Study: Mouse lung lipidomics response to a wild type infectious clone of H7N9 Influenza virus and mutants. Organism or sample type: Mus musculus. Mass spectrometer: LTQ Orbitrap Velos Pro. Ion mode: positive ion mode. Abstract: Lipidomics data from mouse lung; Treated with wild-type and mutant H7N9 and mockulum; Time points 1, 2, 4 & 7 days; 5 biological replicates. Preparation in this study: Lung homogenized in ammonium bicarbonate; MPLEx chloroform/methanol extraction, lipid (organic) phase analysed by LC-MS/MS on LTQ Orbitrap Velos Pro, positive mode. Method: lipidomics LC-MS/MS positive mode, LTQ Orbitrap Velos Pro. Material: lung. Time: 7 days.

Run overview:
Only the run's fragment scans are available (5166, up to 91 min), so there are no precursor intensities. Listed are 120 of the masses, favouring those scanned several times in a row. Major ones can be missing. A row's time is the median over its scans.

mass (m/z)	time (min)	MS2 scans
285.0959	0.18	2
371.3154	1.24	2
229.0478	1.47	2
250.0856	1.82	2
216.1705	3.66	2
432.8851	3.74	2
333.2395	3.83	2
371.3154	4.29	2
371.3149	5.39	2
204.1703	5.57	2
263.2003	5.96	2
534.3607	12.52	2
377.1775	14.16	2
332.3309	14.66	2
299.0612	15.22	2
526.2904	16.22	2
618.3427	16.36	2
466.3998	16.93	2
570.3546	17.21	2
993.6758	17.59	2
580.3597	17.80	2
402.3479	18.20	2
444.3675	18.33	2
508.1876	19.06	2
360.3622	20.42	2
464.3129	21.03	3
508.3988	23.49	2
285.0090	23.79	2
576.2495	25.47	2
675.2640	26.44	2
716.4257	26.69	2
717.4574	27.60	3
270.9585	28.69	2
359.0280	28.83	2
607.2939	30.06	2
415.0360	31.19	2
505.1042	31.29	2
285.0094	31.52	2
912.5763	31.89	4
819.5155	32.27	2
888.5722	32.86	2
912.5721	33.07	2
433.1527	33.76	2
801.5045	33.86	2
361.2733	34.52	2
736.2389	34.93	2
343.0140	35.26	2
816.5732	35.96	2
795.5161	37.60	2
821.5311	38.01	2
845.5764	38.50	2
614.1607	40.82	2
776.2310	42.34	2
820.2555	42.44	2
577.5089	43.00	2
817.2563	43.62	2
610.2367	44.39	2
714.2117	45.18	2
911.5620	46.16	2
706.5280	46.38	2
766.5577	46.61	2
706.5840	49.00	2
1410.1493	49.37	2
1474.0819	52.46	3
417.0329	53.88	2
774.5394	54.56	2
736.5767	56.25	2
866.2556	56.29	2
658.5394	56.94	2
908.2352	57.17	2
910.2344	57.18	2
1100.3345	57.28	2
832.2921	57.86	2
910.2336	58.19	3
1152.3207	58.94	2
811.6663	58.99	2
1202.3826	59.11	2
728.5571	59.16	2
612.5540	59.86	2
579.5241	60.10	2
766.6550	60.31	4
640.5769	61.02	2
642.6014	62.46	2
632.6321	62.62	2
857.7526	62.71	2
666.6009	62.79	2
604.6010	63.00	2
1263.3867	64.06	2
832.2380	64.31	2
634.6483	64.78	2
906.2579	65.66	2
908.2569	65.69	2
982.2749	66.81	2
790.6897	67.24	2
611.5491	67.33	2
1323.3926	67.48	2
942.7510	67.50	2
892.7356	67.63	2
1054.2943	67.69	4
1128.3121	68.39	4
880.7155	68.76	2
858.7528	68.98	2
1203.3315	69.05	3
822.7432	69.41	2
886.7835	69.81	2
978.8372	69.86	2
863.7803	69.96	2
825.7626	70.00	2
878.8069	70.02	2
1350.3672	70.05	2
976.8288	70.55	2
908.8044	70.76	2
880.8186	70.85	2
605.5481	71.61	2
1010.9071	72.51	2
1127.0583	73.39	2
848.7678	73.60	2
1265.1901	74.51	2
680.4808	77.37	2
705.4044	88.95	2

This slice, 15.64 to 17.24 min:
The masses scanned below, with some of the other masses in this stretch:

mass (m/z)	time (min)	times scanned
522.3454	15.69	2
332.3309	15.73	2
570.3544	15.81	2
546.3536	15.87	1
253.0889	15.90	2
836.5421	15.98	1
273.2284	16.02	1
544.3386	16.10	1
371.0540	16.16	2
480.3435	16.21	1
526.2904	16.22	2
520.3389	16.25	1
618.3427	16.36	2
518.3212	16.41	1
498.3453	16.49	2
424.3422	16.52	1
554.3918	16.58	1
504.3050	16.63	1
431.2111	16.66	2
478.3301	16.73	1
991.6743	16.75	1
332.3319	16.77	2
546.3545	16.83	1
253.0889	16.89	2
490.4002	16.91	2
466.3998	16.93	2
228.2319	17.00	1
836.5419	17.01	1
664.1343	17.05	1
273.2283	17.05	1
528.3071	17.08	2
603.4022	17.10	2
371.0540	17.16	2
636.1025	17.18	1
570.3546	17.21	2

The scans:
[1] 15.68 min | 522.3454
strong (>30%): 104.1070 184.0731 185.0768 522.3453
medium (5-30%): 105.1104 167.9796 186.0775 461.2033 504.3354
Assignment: Mass differences fit H2O to 504.3354. By mass alone: 104.1070 C5H14NO+. Often a marker: 104.1070 (choline); isomers are possible.

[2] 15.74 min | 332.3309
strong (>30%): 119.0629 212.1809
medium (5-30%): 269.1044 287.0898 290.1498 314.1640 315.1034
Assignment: Ion formula C23H42N+; adduct and structure open. A better scan would help confirm this. Some main peaks are unassigned, so the spectrum may be mixed.

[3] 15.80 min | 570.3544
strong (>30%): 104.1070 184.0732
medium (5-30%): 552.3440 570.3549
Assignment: [M+H]+ of LPC 22:5, C30H52NO7P (rule-based lipid annotation).
Peaks: 570.3549 precursor | 552.3440 C30H51NO6P+ (loss of H2O) | 184.0732 C5H15NO4P+ | 104.1070 C5H14NO+

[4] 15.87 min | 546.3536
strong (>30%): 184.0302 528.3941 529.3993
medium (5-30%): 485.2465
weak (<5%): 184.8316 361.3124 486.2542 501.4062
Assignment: Ion formula C28H53NO7P+; adduct and structure open. A better scan would help confirm this. Some main peaks are unassigned, so the spectrum may be mixed.

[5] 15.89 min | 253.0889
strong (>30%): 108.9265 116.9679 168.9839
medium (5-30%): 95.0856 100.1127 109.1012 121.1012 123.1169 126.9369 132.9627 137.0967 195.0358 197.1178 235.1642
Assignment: By mass alone: 137.0967 C9H13O+, 123.1169 C9H15+, 121.1012 C9H13+, 109.1012 C8H13+, 95.0856 C7H11+.

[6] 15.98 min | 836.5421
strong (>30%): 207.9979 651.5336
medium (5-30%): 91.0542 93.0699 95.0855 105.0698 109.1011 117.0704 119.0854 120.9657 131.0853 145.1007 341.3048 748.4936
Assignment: phosphatidylserine; PS 40:6; C46H78NO10P; [M+H]+.
Peaks: 748.4936 C42H71NO8P+ (loss of C4H8O2) | 341.3048 C21H41O3+ | 145.1007 C11H13+ | 131.0853 C10H11+ | 119.0854 C9H11+ | 117.0704 C9H9+ | 109.1011 C8H13+ | 105.0698 C8H9+ | 95.0855 C7H11+ | 93.0699 C7H9+ | 91.0542 C7H7+

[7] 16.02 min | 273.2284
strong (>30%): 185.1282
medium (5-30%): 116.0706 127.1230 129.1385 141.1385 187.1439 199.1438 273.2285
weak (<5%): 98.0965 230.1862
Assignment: Likely formula C13H28N4O2 ([M+H]+, ion C13H29N4O2+). Confidence 0.70.
Peaks: 273.2285 precursor | 230.1862 C11H24N3O2+ (loss of C2H5N) | 199.1438 C10H19N2O2+ (loss of C3H10N2) | 187.1439 C9H19N2O2+ (loss of C4H10N2) | 185.1282 C9H17N2O2+ (loss of C4H12N2) | 141.1385 C8H17N2+ (loss of C5H12N2O2) | 129.1385 C7H17N2+ (loss of C6H12N2O2) | 127.1230 C7H15N2+ (loss of C6H14N2O2) | 116.0706 C5H10NO2+ (loss of C8H19N3)

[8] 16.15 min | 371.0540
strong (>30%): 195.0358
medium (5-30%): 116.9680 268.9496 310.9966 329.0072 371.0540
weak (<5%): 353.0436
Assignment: Likely metal adduct ion. Confidence 0.78.

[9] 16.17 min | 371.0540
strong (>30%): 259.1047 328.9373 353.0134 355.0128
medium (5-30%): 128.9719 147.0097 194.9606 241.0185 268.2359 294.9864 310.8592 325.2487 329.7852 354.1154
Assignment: Likely metal adduct ion. A better scan would help confirm this. Confidence 0.76.

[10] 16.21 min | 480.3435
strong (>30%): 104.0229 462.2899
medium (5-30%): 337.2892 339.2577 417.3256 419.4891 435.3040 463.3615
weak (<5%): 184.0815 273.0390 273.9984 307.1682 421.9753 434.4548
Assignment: Ion formula probably C24H51NO6P+. Some main peaks are unassigned, so the spectrum may be mixed.

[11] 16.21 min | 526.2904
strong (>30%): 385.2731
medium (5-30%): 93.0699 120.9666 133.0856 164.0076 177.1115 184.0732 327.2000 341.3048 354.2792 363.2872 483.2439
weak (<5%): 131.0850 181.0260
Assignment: Ion formula C27H45NO7P+; adduct and structure open. Confidence 0.99. Likely class: Glycerophospholipids.
Peaks: 385.2731 C25H37O3+ (loss of C2H8NO4P) | 354.2792 C24H36NO+ (loss of C3H9O6P) | 341.3048 C21H41O3+ (loss of C6H4NO4P) | 184.0732 C5H15NO4P+ | 181.0260 C5H10O5P+ | 131.0850 C10H11+ | 93.0699 C7H9+

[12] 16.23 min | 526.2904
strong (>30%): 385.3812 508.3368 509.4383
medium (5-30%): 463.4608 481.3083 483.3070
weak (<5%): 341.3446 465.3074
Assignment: Ion formula probably C30H36N7O2+. Some main peaks are unassigned, so the spectrum may be mixed.

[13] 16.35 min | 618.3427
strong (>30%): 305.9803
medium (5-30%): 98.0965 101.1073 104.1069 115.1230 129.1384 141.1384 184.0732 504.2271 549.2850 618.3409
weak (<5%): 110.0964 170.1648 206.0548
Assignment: By mass alone: 141.1384 C8H17N2+, 129.1384 C7H17N2+, 115.1230 C6H15N2+, 104.1069 C5H14NO+, 101.1073 C5H13N2+, 98.0965 C6H12N+.

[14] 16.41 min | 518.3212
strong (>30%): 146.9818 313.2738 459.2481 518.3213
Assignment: Likely formula C24H50NO7P ([M+Na]+, ion C24H50NNaO7P+). Confidence 1.00. Likely class: Glycerophospholipids.
Peaks: 518.3213 precursor | 459.2481 C21H41NaO7P+ (loss of C3H9N) | 313.2738 C19H37O3+ | 146.9818 C2H5NaO4P+

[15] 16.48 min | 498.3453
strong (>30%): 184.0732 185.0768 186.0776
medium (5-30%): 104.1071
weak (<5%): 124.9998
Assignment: Ion formula probably C24H51NO7P+. The selected precursor is its M+2 isotope peak. Confidence 0.80.

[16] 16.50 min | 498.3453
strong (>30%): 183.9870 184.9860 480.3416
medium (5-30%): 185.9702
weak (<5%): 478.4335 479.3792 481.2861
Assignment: Ion formula probably C24H51NO7P+. The selected precursor is its M+2 isotope peak.

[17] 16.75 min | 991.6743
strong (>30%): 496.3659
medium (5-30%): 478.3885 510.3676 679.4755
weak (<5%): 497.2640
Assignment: A weak lead: LPC 16:0, C24H50NO7P, [2M+H]+. This ion alone may not settle the call. Confidence 0.58.
Peaks: 478.3885 C29H52NO4+

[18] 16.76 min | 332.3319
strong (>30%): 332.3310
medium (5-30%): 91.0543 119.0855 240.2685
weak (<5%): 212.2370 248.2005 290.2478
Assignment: Ion formula probably C23H42N+. Confidence 0.79.
Peaks: 332.3310 precursor | 240.2685 C16H34N+ (loss of C7H8) | 212.2370 C14H30N+ (loss of C9H12) | 119.0855 C9H11+ | 91.0543 C7H7+
Candidates for C23H42N [M]+, with the chance of each: dodecyl-[(4-ethylphenyl)methyl]-dimethylazanium, CCCCCCCCCCCC[N+](C)(C)Cc1ccc(CC)cc1 27% | Benzyl-dimethyl-tetradecylammonium, CCCCCCCCCCCCCC[N+](C)(C)Cc1ccccc1 8% | dodecyl-dimethyl-(1-phenylpropan-2-yl)azanium, CCCCCCCCCCCC[N+](C)(C)C(C)Cc1ccccc1 6% | none of these 59%

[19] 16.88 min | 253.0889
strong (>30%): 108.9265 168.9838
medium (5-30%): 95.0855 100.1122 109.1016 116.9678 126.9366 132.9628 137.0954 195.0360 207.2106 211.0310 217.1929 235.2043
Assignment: By mass alone: 109.1016 C8H13+, 95.0855 C7H11+.

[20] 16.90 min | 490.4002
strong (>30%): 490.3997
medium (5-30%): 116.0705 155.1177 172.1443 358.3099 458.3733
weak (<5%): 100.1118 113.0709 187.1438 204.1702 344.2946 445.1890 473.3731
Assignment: Ion formula probably C29H52N3O3+. Confidence 0.62.
Peaks: 490.3997 precursor | 473.3731 C29H49N2O3+ (loss of NH3) | 458.3733 C28H48N3O2+ (loss of CH4O) | 358.3099 C24H40NO+ (loss of C5H12N2O2) | 344.2946 C23H38NO+ (loss of C6H14N2O2) | 204.1702 C9H22N3O2+ | 187.1438 C9H19N2O2+ | 172.1443 C8H18N3O+ | 155.1177 C8H15N2O+ | 116.0705 C5H10NO2+

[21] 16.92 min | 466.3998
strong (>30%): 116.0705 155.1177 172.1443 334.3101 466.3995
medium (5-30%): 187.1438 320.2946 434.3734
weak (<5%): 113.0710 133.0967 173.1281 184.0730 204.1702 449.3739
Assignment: Ion formula probably C27H52N3O3+. Confidence 0.77.
Peaks: 466.3995 precursor | 449.3739 C27H49N2O3+ (loss of NH3) | 434.3734 C26H48N3O2+ (loss of CH4O) | 334.3101 C22H40NO+ (loss of C5H12N2O2) | 320.2946 C21H38NO+ (loss of C6H14N2O2) | 187.1438 C9H19N2O2+ | 172.1443 C8H18N3O+ | 155.1177 C8H15N2O+ | 116.0705 C5H10NO2+ | 113.0710 C5H9N2O+

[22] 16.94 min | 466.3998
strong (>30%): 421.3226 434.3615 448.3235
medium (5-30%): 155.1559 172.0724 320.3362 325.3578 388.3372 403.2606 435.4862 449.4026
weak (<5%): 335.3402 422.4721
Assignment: Ion formula probably C27H52N3O3+. A better scan would help confirm this.

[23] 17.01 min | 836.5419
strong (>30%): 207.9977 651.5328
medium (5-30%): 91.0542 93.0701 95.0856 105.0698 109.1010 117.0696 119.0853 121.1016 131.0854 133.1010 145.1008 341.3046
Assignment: Level 3: PS 40:6 | C46H78NO10P | [M+H]+.
Peaks: 341.3046 C21H41O3+ | 145.1008 C11H13+ | 133.1010 C10H13+ | 131.0854 C10H11+ | 121.1016 C9H13+ | 119.0853 C9H11+ | 117.0696 C9H9+ | 109.1010 C8H13+ | 105.0698 C8H9+ | 95.0856 C7H11+ | 93.0701 C7H9+ | 91.0542 C7H7+

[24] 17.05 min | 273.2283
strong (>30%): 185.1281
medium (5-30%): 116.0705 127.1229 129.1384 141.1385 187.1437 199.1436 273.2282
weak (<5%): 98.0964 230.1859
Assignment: Likely formula C13H28N4O2 ([M+H]+, ion C13H29N4O2+). Confidence 0.70.
Peaks: 273.2282 precursor | 230.1859 C11H24N3O2+ (loss of C2H5N) | 199.1436 C10H19N2O2+ (loss of C3H10N2) | 187.1437 C9H19N2O2+ (loss of C4H10N2) | 185.1281 C9H17N2O2+ (loss of C4H12N2) | 141.1385 C8H17N2+ (loss of C5H12N2O2) | 129.1384 C7H17N2+ (loss of C6H12N2O2) | 127.1229 C7H15N2+ (loss of C6H14N2O2) | 116.0705 C5H10NO2+ (loss of C8H19N3)

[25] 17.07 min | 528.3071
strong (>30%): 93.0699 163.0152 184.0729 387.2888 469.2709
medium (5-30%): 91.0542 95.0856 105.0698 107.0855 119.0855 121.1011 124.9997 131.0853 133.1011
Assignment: Ion formula C27H47NO7P+; adduct and structure open. Confidence 1.00.
Peaks: 469.2709 C25H42O6P+ (loss of C2H5NO) | 387.2888 C25H39O3+ (loss of C2H8NO4P) | 184.0729 C5H15NO4P+ | 163.0152 C5H8O4P+ | 133.1011 C10H13+ | 131.0853 C10H11+ | 124.9997 C2H6O4P+ | 121.1011 C9H13+ | 119.0855 C9H11+ | 107.0855 C8H11+ | 105.0698 C8H9+ | 95.0856 C7H11+ | 93.0699 C7H9+ | 91.0542 C7H7+

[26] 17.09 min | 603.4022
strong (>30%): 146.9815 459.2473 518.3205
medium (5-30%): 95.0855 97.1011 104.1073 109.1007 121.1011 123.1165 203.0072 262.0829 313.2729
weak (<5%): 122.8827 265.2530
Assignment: By mass alone: 123.1165 C9H15+, 121.1011 C9H13+, 109.1007 C8H13+, 104.1073 C5H14NO+, 97.1011 C7H13+, 95.0855 C7H11+.

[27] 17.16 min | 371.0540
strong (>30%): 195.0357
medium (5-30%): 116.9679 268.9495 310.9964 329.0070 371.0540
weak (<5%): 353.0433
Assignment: Likely metal adduct ion. Confidence 0.78.

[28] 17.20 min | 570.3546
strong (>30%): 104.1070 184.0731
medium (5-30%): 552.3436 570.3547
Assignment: [M+H]+ of LPC 22:5, C30H52NO7P (rule-based lipid annotation).
Peaks: 570.3547 precursor | 552.3436 C30H51NO6P+ (loss of H2O) | 184.0731 C5H15NO4P+ | 104.1070 C5H14NO+

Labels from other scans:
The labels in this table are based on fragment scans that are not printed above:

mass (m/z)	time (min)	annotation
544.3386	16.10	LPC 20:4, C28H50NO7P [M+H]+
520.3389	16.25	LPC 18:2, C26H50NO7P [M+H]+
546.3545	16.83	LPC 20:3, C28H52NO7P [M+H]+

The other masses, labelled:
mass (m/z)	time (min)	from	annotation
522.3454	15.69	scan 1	no label
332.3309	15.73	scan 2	probably C23H42N+ (the spectrum may be mixed)
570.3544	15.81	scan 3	LPC 22:5, C30H52NO7P [M+H]+
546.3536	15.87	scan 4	probably C28H53NO7P+ (the spectrum may be mixed)
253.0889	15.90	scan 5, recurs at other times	no label (perhaps background, or a peak's tail)
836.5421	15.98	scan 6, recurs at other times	PS 40:6, C46H78NO10P [M+H]+ (perhaps background, or a peak's tail)
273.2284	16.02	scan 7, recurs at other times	probably C13H28N4O2 [M+H]+ (perhaps background, or a peak's tail)
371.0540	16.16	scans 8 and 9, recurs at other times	probably a metal adduct ion (perhaps background, or a peak's tail)
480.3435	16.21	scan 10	tentatively C24H51NO6P+ (the spectrum may be mixed)
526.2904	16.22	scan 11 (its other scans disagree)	C27H45NO7P+
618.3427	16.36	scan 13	no label
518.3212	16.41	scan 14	probably C24H50NO7P [M+Na]+
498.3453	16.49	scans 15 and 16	perhaps an isotope peak of C24H51NO7P+
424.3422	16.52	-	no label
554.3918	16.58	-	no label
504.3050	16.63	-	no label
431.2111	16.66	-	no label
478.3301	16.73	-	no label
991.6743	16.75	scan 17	tentatively LPC 16:0, C24H50NO7P [2M+H]+
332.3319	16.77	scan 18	tentatively C23H42N+
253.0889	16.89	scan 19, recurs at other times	no label (perhaps background, or a peak's tail)
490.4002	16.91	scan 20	tentatively C29H52N3O3+
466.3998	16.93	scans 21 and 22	tentatively C27H52N3O3+
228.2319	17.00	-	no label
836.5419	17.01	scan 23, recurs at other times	PS 40:6, C46H78NO10P [M+H]+ (perhaps background, or a peak's tail)
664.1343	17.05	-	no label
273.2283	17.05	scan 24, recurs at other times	probably C13H28N4O2 [M+H]+ (perhaps background, or a peak's tail)
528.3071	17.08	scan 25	C27H47NO7P+
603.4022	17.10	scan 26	no label
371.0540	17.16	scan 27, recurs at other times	probably a metal adduct ion (perhaps background, or a peak's tail)
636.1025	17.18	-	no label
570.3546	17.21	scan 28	LPC 22:5, C30H52NO7P [M+H]+